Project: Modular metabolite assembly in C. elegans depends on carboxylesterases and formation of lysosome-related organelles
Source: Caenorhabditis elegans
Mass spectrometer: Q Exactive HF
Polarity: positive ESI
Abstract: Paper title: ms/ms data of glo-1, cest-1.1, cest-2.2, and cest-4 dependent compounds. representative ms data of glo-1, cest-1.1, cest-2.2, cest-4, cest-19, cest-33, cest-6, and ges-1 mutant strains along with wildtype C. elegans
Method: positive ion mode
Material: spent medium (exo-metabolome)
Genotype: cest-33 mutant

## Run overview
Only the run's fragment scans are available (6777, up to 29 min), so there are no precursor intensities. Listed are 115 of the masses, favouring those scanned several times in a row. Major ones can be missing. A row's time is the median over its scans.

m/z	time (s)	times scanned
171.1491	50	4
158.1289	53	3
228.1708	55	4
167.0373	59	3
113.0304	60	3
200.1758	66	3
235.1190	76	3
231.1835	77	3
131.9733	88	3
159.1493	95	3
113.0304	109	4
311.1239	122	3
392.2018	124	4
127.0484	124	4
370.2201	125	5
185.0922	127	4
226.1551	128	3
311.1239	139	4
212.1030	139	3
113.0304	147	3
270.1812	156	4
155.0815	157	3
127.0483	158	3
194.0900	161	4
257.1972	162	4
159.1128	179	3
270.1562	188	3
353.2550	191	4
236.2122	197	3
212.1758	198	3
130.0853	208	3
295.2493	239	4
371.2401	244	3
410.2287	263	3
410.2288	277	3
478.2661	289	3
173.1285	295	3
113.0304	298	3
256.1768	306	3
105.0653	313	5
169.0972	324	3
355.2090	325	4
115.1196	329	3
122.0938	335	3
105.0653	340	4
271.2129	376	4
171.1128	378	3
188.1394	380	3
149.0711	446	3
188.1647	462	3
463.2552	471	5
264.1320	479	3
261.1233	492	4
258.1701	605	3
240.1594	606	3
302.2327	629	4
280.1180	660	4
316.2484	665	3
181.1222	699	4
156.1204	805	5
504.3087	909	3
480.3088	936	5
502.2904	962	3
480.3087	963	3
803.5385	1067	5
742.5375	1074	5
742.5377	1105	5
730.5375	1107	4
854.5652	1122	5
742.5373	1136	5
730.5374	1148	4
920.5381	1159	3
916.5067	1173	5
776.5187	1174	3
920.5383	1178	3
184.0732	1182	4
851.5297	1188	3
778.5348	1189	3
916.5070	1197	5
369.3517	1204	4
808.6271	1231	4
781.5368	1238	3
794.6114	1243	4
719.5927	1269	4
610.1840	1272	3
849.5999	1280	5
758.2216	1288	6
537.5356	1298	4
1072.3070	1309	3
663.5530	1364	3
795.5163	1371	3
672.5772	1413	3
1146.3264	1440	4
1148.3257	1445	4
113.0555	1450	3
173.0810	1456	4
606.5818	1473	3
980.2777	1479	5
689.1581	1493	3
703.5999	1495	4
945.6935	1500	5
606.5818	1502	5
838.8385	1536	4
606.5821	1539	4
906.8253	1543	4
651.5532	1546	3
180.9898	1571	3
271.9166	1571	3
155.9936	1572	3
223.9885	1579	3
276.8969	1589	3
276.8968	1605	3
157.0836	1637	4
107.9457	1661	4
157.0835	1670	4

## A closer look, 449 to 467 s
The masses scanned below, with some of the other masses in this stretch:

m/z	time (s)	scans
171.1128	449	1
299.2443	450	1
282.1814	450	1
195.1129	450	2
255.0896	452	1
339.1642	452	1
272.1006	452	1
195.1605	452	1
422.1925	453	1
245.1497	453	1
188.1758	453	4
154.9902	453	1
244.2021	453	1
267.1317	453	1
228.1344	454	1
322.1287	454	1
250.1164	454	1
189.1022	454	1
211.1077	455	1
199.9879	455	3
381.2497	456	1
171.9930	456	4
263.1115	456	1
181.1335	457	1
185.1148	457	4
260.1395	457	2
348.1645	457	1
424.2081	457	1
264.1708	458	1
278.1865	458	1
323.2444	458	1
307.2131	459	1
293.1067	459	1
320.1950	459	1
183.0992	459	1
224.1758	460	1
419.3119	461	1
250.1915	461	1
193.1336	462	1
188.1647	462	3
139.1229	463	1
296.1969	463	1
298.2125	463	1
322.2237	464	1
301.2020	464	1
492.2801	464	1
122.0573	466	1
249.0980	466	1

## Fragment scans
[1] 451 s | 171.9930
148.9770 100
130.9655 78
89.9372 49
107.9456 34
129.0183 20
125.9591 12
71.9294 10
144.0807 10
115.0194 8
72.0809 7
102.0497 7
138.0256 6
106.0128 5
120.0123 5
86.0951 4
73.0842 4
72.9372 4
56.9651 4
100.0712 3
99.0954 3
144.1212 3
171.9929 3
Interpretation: Reads as inorganic or metal-containing ion. (p = 0.80)

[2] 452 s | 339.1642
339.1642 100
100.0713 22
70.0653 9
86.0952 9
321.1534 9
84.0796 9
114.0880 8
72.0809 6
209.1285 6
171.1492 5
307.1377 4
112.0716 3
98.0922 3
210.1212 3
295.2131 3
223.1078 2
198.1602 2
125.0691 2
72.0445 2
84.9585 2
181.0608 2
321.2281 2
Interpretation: Losses from the precursor: H2O to 321.1534, CH4O to 307.1377, C5H7NO3 to 210.1212. Small ions: 72.0809 C4H10N+, 72.0445 C3H6NO+, 70.0653 C4H8N+. No formula scored well. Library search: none.

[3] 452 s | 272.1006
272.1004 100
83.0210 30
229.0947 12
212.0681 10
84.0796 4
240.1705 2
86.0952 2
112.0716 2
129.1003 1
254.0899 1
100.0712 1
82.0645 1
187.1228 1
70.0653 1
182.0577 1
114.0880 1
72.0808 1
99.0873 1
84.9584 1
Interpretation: Likely formula C12H15N3O3 ([M+Na]+, ion C12H15N3NaO3+). (p = 0.83).
Peak assignments:
  84.0796 C5H10N+ (C7H5N2NaO3 lost)
  86.0952 C5H12N+ (C7H3N2NaO3 lost)
  212.0681 C11H11NNaO2+ (CH4N2O lost)
  229.0947 C11H14N2NaO2+ (HNCO lost)
  254.0899 C12H13N3NaO2+ (H2O lost)
  272.1004 precursor

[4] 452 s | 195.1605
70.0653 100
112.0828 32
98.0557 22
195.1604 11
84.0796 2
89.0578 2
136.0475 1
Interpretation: Composition C10H19N4+; not identified further. (p = 0.99).
Peak assignments:
  70.0653 C4H8N+ (C6H11N3 lost)
  195.1604 precursor

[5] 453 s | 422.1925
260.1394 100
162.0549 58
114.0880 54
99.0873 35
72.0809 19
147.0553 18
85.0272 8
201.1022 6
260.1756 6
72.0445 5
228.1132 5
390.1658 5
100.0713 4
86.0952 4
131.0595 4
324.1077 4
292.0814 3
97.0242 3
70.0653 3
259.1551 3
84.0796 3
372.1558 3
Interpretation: Losses from the precursor: C6H10O5 to 260.1394. Small ions: 72.0809 C4H10N+, 72.0445 C3H6NO+. No formula scored well. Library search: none.

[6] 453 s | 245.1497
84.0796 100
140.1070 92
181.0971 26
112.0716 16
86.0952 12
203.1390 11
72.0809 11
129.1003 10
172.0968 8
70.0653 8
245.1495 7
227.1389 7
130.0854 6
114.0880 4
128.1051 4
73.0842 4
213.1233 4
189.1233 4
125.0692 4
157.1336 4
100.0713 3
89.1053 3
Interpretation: Likely formula C11H20N2O4 ([M+H]+, ion C11H21N2O4+). (p = 0.95). Likely class: Carboxylic acids and derivatives.
Possible structures for C11H20N2O4 [M+H]+ (probability):
  22% 2-acetamido-6-(propanoylamino)hexanoic acid, CCC(=O)NCCCCC(NC(C)=O)C(=O)O (in silico)
  78% something else
Peak assignments:
  70.0653 C4H8N+ (C7H13NO4 lost)
  72.0809 C4H10N+ (C7H11NO4 lost)
  84.0796 C5H10N+ (C6H11NO4 lost)
  86.0952 C5H12N+ (C6H9NO4 lost)
  130.0854 C6H12NO2+ (C5H9NO2 lost)
  140.1070 C8H14NO+ (C3H7NO3 lost)
  172.0968 C8H14NO3+ (C3H7NO lost)
  181.0971 C9H13N2O2+
  203.1390 C9H19N2O3+ (C2H2O lost)
  227.1389 C11H19N2O3+ (H2O lost)
  245.1495 precursor

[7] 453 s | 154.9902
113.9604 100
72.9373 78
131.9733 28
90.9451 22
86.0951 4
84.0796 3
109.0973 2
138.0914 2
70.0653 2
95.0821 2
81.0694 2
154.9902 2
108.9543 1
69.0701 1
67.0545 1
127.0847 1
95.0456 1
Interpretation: Reads as inorganic or metal-containing ion. (p = 0.80)

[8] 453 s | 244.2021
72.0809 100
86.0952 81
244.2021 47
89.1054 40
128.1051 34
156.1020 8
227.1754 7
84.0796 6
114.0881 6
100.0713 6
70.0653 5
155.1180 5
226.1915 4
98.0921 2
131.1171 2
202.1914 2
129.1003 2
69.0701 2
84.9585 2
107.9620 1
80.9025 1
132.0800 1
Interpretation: Small ions: 72.0809 C4H10N+, 70.0653 C4H8N+. No formula scored well. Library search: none.

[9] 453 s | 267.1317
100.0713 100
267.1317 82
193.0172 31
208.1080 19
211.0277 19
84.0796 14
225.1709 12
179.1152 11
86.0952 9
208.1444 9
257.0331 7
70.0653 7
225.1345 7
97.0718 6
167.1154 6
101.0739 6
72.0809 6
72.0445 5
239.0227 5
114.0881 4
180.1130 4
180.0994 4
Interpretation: Comes out with scan 6, and together they fit one molecule, C11H20N2O4, as [M+H]+ there and [M+Na]+ here. From this scan alone: Small ions: 72.0809 C4H10N+, 72.0445 C3H6NO+, 70.0653 C4H8N+. No formula scored well. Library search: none.

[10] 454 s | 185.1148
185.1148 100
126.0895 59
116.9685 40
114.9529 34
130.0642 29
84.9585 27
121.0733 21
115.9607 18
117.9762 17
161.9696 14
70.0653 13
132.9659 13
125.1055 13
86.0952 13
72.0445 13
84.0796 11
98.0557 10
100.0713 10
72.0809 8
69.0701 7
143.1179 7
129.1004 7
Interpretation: No formula scored well. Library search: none.

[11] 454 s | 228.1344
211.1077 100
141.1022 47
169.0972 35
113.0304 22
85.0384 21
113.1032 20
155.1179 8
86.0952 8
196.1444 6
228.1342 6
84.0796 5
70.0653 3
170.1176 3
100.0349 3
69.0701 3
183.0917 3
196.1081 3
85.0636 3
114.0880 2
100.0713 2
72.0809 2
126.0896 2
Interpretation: Likely formula C10H17N3O3 ([M+H]+, ion C10H18N3O3+). (p = 0.89).
Possible structures for C10H17N3O3 [M+H]+ (probability):
  35% Cordycedipeptide A, CCC(C)C1NC(=O)C(CC(N)=O)NC1=O
  20% CC(C)CC1NC(=O)C(CC(N)=O)NC1=O
  45% something else
Peak assignments:
  84.0796 C5H10N+ (C5H8N2O3 lost)
  85.0384 C3H5N2O+ (C7H13NO2 lost)
  86.0952 C5H12N+ (C5H6N2O3 lost)
  141.1022 C7H13N2O+ (C3H5NO2 lost)
  155.1179 C8H15N2O+ (C2H3NO2 lost)
  169.0972 C8H13N2O2+ (C2H5NO lost)
  211.1077 C10H15N2O3+ (NH3 lost)
  228.1342 precursor

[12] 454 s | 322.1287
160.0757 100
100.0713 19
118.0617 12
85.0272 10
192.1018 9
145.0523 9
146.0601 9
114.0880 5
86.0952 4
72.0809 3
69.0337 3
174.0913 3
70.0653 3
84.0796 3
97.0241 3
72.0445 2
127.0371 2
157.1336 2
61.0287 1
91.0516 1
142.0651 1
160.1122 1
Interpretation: Likely formula C16H19NO6 ([M+H]+, ion C16H20NO6+). (p = 0.88).
Peak assignments:
  85.0272 C4H5O2+
  86.0952 C5H12N+
  146.0601 C9H8NO+ (C7H12O5 lost)
  160.0757 C10H10NO+ (C6H10O5 lost)
  192.1018 C11H14NO2+ (C5H6O4 lost)

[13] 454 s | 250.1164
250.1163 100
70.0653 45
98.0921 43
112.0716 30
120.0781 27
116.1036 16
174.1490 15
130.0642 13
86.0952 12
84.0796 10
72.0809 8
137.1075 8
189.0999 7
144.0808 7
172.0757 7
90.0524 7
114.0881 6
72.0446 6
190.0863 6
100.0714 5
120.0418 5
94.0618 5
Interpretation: Appears at about the same time as scan 11, and the two masses fit one molecule, C10H17N3O3, as [M+H]+ there and [M+Na]+ here. So this ion is probably C10H17N3NaO3+.
Peak assignments:
  70.0653 C4H8N+ (C6H9N2NaO3 lost)
  72.0446 C3H6NO+ (C7H11N2NaO2 lost)
  72.0809 C4H10N+ (C6H7N2NaO3 lost)
  84.0796 C5H10N+ (C5H7N2NaO3 lost)
  86.0952 C5H12N+ (C5H5N2NaO3 lost)
  120.0418 C5H7NNaO+ (C5H10N2O2 lost)
  120.0781 C6H11NNa+ (C4H6N2O3 lost)
  130.0642 C9H8N+
  137.1075 C8H13N2+ (C2H4NNaO3 lost)
  189.0999 C9H14N2NaO+ (CH3NO2 lost)
  250.1163 precursor

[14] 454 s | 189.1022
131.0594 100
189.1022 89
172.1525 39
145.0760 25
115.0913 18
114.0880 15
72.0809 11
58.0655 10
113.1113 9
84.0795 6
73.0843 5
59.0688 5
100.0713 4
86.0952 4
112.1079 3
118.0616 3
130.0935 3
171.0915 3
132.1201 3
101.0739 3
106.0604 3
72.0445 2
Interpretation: Likely formula C11H12N2O ([M+H]+, ion C11H13N2O+). (p = 0.83).
Possible structures for C11H12N2O [M+H]+ (probability):
  21% 4-Morpholinobenzonitrile, N#Cc1ccc(N2CCOCC2)cc1
  79% something else
Peak assignments:
  58.0655 C3H8N+ (C8H5NO lost)
  84.0795 C5H10N+ (C6H3NO lost)
  131.0594 C8H7N2+ (C3H6O lost)
  145.0760 C9H9N2+ (C2H4O lost)
  189.1022 precursor

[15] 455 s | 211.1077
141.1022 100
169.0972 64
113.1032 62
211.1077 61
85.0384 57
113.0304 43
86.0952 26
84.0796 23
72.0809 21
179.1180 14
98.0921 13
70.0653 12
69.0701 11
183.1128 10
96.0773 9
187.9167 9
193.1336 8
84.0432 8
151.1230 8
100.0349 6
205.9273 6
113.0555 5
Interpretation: Appears at about the same time as scan 11, and the two masses fit one molecule, C10H17N3O3, as [M+H]+ there and [M+H-NH3]+ here. The ion is then C10H15N2O3+.
Peak assignments:
  69.0701 C5H9+ (C5H6N2O3 lost)
  70.0653 C4H8N+ (C6H7NO3 lost)
  72.0809 C4H10N+ (C6H5NO3 lost)
  84.0432 C4H6NO+ (C6H9NO2 lost)
  84.0796 C5H10N+ (C5H5NO3 lost)
  85.0384 C3H5N2O+ (C7H10O2 lost)
  86.0952 C5H12N+ (C5H3NO3 lost)
  141.1022 C7H13N2O+ (C3H2O2 lost)
  169.0972 C8H13N2O2+ (C2H2O lost)
  183.1128 C9H15N2O2+ (CO lost)
  211.1077 precursor

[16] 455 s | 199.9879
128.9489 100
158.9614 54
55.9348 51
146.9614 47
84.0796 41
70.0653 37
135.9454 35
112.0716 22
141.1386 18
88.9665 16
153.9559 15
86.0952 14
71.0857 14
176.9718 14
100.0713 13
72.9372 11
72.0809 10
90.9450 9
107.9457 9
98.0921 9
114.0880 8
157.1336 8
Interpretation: Reads as inorganic or metal-containing ion. (p = 0.80)

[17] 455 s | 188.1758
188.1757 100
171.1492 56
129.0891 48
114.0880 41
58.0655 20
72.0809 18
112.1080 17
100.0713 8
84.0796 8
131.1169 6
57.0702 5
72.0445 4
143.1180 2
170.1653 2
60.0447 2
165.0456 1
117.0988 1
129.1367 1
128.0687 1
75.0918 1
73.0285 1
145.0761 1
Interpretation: Tentatively N8-Acetylspermidine, CC(=O)NCCCCNCCCN (C9H21N3O, [M+H]+).

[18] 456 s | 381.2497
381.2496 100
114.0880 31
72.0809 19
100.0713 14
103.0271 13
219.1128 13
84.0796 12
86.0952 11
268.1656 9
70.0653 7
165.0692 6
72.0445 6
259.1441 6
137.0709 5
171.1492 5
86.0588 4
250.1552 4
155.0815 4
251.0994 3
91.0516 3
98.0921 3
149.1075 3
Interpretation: Small ions: 72.0809 C4H10N+, 72.0445 C3H6NO+, 70.0653 C4H8N+. No formula scored well. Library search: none.

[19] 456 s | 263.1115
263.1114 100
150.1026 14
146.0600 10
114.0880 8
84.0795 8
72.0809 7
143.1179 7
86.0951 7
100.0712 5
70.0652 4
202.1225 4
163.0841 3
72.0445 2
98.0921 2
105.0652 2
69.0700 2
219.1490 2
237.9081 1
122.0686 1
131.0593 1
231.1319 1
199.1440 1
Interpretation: Small ions: 105.0652 C3H9N2O2+, 72.0809 C4H10N+, 72.0445 C3H6NO+, 70.0652 C4H8N+, 69.0700 C5H9+. No formula scored well. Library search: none.

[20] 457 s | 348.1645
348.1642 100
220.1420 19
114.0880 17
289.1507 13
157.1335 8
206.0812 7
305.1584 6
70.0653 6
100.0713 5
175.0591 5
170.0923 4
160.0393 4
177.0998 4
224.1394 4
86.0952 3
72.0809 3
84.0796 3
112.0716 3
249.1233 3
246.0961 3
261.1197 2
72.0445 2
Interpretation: Likely formula C14H23N5O4 ([M+Na]+, ion C14H23N5NaO4+). This ion alone may not settle the call. (p = 0.74).
Peak assignments:
  70.0653 C4H8N+
  72.0445 C3H6NO+
  72.0809 C4H10N+
  84.0796 C5H10N+
  86.0952 C5H12N+
  157.1335 C8H17N2O+ (C6H6N3NaO3 lost)
  160.0393 C9H6NO2+
  170.0923 C7H12N3O2+ (C7H11N2NaO2 lost)
  175.0591 C6H8N4NaO+ (C8H15NO3 lost)
  177.0998 C8H14N2NaO+ (C6H9N3O3 lost)
  206.0812 C11H12NO3+ (C3H11N4NaO lost)
  220.1420 C10H19N3NaO+ (C4H4N2O3 lost)
  224.1394 C11H18N3O2+ (C3H5N2NaO2 lost)
  246.0961 C9H13N5NaO2+ (C5H10O2 lost)
  249.1233 C13H17N2O3+ (CH6N3NaO lost)
  261.1197 C12H18N2NaO3+ (C2H5N3O lost)
  348.1642 precursor

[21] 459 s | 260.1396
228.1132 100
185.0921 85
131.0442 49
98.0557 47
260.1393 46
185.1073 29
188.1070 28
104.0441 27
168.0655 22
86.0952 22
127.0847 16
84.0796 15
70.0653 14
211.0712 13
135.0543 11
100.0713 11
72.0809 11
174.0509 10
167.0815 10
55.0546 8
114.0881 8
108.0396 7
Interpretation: Losses from the precursor: CH4O to 228.1132, C2H5NO2 to 185.1073. Small ions: 135.0543 C7H7N2O+, 72.0809 C4H10N+, 70.0653 C4H8N+. No formula scored well. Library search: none.

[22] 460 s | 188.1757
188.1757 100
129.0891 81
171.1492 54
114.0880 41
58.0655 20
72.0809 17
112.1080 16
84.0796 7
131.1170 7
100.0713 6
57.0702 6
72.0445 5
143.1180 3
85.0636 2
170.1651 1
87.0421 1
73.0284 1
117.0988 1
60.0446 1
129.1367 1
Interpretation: Tentatively N8-Acetylspermidine, CC(=O)NCCCCNCCCN (C9H21N3O, [M+H]+).

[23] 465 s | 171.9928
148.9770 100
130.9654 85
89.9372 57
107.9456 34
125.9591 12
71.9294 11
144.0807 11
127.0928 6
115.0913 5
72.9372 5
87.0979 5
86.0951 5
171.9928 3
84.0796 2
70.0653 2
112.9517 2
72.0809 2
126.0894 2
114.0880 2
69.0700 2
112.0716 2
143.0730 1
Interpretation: Reads as inorganic or metal-containing ion. (p = 0.80)

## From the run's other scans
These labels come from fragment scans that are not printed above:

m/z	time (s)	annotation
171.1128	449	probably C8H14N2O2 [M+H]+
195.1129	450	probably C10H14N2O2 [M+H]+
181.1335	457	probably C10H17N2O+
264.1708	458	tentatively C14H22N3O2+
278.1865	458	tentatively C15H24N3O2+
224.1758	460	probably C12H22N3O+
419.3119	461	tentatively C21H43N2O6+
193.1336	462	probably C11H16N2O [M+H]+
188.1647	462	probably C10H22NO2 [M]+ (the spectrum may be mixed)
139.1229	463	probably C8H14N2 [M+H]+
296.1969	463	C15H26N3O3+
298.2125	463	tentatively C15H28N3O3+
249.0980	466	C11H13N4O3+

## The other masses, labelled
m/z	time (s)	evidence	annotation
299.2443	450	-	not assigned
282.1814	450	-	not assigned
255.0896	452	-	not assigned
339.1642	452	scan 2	not assigned
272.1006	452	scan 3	probably C12H15N3O3 [M+Na]+
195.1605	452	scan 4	C10H19N4+
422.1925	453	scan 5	not assigned
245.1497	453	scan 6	probably C11H20N2O4 [M+H]+
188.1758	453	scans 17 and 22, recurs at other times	tentatively N8-Acetylspermidine, C9H21N3O [M+H]+ (perhaps background, or a peak's tail)
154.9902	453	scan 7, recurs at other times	probably an inorganic or metal-containing ion (perhaps background, or a peak's tail)
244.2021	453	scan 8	not assigned
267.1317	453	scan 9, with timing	probably [M+Na]+ of the molecule that gives 245.1497 (C11H20N2O4)
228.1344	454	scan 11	probably C10H17N3O3 [M+H]+
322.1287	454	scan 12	probably C16H19NO6 [M+H]+
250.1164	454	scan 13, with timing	probably [M+Na]+ of the molecule that gives 228.1344 (C10H17N3O3)
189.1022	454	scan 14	probably C11H12N2O [M+H]+
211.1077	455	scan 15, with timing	probably [M+H-NH3]+ of the molecule that gives 228.1344 (C10H17N3O3)
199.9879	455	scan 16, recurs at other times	probably an inorganic or metal-containing ion (perhaps background, or a peak's tail)
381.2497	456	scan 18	not assigned
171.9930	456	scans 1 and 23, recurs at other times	probably an inorganic or metal-containing ion (perhaps background, or a peak's tail)
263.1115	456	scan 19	not assigned
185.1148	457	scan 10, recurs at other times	not assigned (perhaps background, or a peak's tail)
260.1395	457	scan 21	not assigned
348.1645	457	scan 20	probably C14H23N5O4 [M+Na]+
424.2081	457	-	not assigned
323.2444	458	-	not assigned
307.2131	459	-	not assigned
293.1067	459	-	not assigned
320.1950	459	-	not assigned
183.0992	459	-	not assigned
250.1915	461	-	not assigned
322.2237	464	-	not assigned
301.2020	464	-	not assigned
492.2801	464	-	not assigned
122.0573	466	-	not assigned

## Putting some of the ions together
- At 453 s, 2 masses probably come from one molecule, C11H20N2O4: 245.1497 [M+H]+ and 267.1317 [M+Na]+.
- At 454 s, 3 masses probably come from one molecule, C10H17N3O3: 228.1344 [M+H]+, 250.1164 [M+Na]+ and 211.1077 [M+H-NH3]+.